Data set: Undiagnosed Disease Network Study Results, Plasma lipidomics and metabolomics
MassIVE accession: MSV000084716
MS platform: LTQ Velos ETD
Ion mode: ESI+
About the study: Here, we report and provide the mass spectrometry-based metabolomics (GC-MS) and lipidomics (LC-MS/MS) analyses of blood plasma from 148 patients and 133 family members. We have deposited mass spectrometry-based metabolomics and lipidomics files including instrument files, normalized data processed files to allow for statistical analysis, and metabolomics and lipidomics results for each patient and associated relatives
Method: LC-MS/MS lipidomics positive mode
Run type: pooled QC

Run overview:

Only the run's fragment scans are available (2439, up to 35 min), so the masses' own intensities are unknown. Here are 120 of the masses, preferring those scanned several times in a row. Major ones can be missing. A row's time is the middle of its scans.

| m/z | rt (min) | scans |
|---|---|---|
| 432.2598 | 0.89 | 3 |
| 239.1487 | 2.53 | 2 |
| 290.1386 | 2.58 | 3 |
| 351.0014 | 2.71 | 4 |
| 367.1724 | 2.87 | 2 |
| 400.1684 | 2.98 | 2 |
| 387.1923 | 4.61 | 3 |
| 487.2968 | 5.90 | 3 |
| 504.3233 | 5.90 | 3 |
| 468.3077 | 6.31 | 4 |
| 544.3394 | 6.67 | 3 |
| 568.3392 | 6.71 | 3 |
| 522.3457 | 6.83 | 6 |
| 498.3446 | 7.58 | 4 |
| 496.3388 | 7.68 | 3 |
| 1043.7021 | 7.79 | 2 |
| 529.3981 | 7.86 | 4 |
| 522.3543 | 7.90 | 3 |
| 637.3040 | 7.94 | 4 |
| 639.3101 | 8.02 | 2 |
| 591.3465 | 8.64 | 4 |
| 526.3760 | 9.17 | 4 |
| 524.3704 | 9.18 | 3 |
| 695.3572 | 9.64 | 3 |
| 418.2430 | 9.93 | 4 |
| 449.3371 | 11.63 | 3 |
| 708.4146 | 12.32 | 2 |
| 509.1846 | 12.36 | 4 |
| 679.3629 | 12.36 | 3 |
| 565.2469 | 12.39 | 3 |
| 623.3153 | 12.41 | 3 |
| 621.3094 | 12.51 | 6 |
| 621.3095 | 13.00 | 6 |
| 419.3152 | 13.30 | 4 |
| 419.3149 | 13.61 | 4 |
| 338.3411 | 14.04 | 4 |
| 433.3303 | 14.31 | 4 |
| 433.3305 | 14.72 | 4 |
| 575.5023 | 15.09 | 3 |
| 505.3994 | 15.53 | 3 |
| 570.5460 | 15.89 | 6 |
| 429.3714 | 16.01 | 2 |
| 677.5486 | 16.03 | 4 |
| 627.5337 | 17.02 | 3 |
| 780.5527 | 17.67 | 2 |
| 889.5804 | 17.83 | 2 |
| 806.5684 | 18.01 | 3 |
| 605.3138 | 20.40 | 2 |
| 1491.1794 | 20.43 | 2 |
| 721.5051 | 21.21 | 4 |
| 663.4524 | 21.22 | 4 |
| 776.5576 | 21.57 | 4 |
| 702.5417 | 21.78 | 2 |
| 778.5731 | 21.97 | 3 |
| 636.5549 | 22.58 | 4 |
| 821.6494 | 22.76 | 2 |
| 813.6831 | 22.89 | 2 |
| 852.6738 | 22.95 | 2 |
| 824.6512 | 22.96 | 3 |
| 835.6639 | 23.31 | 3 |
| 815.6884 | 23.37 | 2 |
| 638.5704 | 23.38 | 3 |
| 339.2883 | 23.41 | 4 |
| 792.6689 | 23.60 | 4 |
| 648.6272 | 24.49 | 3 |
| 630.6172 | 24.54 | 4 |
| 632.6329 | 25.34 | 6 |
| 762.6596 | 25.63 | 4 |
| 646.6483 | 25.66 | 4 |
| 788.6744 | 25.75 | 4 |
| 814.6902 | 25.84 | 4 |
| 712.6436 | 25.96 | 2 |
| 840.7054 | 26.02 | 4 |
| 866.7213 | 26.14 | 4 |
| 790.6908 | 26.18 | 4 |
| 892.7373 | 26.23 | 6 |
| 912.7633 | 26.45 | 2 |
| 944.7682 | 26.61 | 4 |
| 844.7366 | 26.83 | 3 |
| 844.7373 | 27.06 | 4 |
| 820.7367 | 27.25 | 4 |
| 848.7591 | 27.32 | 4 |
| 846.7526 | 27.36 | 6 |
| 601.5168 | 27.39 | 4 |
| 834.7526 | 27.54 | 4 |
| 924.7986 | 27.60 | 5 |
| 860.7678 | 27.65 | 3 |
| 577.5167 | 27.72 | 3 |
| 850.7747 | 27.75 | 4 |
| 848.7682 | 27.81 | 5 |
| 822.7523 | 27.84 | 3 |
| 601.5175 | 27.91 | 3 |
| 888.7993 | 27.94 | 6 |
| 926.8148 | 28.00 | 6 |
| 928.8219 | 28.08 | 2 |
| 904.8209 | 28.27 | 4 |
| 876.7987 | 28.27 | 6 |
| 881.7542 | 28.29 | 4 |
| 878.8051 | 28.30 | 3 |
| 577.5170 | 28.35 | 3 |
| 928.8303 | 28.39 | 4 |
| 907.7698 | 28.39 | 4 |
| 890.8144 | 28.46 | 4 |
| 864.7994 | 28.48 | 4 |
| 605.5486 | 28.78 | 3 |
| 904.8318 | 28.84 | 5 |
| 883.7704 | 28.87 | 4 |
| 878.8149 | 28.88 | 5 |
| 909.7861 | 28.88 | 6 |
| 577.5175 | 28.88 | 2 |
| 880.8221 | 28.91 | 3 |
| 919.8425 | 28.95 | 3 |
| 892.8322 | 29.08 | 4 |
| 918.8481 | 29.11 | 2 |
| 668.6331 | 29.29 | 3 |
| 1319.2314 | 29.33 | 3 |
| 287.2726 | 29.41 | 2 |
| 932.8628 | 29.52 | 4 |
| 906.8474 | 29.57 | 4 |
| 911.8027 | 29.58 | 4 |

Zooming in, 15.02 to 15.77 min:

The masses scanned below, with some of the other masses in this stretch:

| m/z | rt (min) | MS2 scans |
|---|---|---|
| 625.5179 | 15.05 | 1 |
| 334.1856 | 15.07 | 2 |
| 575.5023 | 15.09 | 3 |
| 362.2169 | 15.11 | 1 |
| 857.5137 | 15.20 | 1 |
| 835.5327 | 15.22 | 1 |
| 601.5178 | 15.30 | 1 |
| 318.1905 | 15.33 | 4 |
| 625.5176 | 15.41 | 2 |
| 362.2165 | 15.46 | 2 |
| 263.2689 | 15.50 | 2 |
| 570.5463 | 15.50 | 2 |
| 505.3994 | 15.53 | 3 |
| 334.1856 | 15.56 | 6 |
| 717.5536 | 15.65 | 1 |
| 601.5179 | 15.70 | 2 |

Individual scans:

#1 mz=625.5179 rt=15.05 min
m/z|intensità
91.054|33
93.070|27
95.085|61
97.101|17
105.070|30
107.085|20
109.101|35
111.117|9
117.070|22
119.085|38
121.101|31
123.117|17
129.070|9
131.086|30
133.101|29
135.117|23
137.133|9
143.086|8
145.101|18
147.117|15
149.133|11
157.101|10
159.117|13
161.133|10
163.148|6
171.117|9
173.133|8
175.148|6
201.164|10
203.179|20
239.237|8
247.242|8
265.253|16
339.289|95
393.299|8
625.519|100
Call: Fragment formulas: 339.289 C21H39O3+, 121.101 C9H13+, 119.085 C9H11+, 109.101 C8H13+, 95.085 C7H11+, 91.054 C7H7+. C41H69O4+; most likely C41H70O5 as [M+H-H2O]+. No structure assigned. Confidence 0.98. Likely class: Glycerolipids.

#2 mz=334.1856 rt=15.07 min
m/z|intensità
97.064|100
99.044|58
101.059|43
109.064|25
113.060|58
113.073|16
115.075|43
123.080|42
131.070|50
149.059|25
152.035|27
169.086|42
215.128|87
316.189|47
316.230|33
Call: Best ion formula, uncertain: C15H28NO7+. The call may need more than this one scan. Confidence 0.81.

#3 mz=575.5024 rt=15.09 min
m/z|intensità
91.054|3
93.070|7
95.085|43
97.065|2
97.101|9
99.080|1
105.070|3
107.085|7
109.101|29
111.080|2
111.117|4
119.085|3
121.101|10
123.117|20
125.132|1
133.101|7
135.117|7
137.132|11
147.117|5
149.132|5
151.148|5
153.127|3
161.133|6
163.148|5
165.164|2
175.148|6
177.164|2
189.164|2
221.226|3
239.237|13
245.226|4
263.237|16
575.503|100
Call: Fragments: 263.237 C18H31O+, 239.237 C16H31O+, 137.132 C10H17+, 123.117 C9H15+, 109.101 C8H13+, 95.085 C7H11+. Composition C37H67O4+; not identified further. Confidence 0.99.

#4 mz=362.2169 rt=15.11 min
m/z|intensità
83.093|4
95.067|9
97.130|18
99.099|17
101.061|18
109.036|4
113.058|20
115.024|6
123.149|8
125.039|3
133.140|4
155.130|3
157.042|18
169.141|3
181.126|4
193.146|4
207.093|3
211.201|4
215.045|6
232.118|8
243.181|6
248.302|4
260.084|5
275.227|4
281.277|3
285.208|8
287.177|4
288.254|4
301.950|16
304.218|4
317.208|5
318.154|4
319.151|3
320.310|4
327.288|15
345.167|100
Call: Composition C17H32NO7+; not identified further. A better scan would help confirm this.

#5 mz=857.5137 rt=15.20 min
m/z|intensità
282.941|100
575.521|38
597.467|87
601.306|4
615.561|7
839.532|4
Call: Best ion formula, uncertain: C43H79NaO13P+. A better scan would help confirm this.

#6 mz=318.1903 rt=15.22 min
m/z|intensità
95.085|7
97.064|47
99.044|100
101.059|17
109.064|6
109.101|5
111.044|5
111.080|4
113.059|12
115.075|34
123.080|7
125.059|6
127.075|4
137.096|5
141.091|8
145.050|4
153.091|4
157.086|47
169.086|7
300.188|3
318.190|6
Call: Peaks explained: 99.044 C5H7O2+, 97.064 C6H9O+. C15H28NO6+; most likely C15H24O6 as [M+NH4]+. No structure assigned. Confidence 0.88.
Possible structures for C15H24O6 [M+NH4]+ (probability):
CC=COC1C(C2COC(C)(C)O2)OC2OC(C)(C)OC21 11%
not listed 89%

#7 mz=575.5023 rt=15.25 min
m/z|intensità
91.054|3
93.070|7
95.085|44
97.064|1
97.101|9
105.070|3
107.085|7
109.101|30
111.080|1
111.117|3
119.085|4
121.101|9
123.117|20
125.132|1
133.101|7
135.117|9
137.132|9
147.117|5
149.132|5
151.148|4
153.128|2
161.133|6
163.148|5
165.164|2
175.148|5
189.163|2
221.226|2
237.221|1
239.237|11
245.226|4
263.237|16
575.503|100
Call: Assigned ions: 263.237 C18H31O+, 239.237 C16H31O+, 123.117 C9H15+, 109.101 C8H13+, 97.101 C7H13+, 95.085 C7H11+. Composition C37H67O4+; not identified further. Confidence 0.99.

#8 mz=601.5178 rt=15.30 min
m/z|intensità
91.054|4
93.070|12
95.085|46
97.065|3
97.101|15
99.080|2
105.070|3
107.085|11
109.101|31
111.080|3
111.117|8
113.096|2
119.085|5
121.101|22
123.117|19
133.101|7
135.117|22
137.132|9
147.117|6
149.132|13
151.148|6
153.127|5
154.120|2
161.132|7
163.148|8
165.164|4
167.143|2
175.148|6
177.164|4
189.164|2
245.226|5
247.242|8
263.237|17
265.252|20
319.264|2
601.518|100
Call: Assigned product ions: 265.252 C18H33O+, 135.117 C10H15+, 123.117 C9H15+, 121.101 C9H13+, 109.101 C8H13+, 95.085 C7H11+. C39H69O4+; most likely C39H70O5 as [M+H-H2O]+. No structure assigned. Confidence 0.84.

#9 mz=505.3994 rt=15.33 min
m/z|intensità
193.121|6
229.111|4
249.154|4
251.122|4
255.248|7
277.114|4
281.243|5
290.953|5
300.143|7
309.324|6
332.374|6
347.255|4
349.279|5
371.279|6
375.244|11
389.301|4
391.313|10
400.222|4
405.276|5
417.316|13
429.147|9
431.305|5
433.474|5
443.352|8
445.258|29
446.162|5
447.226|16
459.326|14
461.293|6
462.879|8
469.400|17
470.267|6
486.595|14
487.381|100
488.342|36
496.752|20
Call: Best ion formula, uncertain: C30H53N2O4+. A better scan would help confirm this.

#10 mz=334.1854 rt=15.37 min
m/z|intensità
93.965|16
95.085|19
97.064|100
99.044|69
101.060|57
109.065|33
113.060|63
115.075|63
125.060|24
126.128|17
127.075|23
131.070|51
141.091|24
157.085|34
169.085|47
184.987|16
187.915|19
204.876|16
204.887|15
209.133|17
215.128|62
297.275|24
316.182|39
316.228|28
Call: Best ion formula, uncertain: C15H28NO7+. The call may need more than this one scan. Confidence 0.81.

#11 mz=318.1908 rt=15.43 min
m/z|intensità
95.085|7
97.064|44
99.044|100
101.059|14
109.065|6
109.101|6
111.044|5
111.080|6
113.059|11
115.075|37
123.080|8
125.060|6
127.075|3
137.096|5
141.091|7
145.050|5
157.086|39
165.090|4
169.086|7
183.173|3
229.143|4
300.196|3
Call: Fragments: 157.086 C8H13O3+, 115.075 C6H11O2+, 113.059 C6H9O2+, 101.059 C5H9O2+, 99.044 C5H7O2+, 97.064 C6H9O+. C15H28NO6+; most likely C15H24O6 as [M+NH4]+. No structure assigned. Confidence 0.87.
Possible structures for C15H24O6 [M+NH4]+ (probability):
CC=COC1C(C2COC(C)(C)O2)OC2OC(C)(C)OC21 11%
not listed 89%

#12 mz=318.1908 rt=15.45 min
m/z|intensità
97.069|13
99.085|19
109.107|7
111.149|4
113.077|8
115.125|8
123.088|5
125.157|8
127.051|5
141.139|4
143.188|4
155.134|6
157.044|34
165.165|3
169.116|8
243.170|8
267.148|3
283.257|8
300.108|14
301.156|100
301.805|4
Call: Composition C15H28NO6+; not identified further. A better scan would help confirm this. Much of the strong signal is not assigned to this ion.

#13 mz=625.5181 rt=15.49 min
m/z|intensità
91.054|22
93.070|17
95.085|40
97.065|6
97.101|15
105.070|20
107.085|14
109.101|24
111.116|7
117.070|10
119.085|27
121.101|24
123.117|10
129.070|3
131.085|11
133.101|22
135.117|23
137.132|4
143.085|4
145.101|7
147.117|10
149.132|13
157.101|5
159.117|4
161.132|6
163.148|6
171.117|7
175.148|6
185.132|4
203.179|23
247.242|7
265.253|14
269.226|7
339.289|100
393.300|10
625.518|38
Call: Peaks explained: 339.289 C21H39O3+, 119.085 C9H11+, 95.085 C7H11+. C41H69O4+; most likely C41H70O5 as [M+H-H2O]+. No structure assigned. Confidence 0.98.

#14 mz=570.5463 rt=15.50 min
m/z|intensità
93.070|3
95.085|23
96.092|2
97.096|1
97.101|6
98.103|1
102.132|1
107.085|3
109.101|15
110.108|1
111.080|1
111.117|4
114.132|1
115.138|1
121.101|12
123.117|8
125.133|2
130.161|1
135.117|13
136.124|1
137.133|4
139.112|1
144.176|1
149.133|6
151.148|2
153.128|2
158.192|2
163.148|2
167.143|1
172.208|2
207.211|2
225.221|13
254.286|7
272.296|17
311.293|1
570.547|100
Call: By mass alone: 135.117 C10H15+, 123.117 C9H15+, 121.101 C9H13+, 109.101 C8H13+, 95.085 C7H11+.

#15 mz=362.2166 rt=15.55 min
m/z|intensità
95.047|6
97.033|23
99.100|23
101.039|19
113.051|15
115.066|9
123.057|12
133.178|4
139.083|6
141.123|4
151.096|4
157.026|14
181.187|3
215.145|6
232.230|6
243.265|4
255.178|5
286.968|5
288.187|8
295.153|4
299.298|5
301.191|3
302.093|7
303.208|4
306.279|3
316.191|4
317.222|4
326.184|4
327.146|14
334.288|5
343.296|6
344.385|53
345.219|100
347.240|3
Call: Composition C17H32NO7+; not identified further. A better scan would help confirm this.

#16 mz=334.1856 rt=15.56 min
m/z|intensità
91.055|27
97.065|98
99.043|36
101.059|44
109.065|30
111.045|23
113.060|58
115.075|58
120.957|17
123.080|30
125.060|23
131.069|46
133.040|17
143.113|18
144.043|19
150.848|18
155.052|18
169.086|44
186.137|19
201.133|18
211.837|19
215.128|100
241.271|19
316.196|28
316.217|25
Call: Best ion formula, uncertain: C15H28NO7+. The call may need more than this one scan. Confidence 0.80.

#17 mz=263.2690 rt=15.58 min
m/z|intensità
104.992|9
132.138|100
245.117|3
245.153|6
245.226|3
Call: Best ion formula, uncertain: C14H35N2O2+. Confidence 0.74.

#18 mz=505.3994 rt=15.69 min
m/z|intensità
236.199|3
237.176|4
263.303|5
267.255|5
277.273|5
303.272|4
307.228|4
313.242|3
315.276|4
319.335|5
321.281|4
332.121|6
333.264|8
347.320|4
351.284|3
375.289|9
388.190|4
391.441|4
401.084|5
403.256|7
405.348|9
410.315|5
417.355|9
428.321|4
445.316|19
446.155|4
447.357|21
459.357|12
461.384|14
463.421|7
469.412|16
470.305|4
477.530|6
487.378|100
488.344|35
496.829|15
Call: Mass differences fit C2H6O to 459.357. Best ion formula, uncertain: C30H53N2O4+. A better scan would help confirm this.

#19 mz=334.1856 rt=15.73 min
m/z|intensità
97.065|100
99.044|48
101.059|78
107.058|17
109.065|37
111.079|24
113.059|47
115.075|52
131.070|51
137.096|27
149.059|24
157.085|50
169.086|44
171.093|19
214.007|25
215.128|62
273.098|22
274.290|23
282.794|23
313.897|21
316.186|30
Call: Best ion formula, uncertain: C15H28NO7+. The call may need more than this one scan. Confidence 0.81.

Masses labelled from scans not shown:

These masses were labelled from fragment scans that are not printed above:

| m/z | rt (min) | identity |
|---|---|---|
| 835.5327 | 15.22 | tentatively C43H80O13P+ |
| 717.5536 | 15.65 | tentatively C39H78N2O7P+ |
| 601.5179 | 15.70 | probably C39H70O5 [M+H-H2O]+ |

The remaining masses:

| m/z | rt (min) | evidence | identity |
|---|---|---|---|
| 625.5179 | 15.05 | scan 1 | probably C41H70O5 [M+H-H2O]+ |
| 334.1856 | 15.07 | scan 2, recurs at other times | tentatively C15H28NO7+ (perhaps background, or a peak's tail) |
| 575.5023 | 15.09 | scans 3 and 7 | C37H67O4+ |
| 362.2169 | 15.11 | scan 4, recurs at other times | probably C17H32NO7+ (perhaps background, or a peak's tail) |
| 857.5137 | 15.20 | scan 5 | tentatively C43H79NaO13P+ |
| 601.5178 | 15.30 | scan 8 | probably C39H70O5 [M+H-H2O]+ |
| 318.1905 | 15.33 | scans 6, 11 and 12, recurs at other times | probably C15H24O6 [M+NH4]+ (perhaps background, or a peak's tail) |
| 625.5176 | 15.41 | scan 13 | probably C41H70O5 [M+H-H2O]+ |
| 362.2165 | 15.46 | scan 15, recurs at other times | probably C17H32NO7+ (perhaps background, or a peak's tail) |
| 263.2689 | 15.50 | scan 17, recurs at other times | tentatively C14H35N2O2+ (perhaps background, or a peak's tail) |
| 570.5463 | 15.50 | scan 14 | no label |
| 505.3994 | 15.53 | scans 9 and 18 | tentatively C30H53N2O4+ |
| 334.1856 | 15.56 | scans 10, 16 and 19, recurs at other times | tentatively C15H28NO7+ (perhaps background, or a peak's tail) |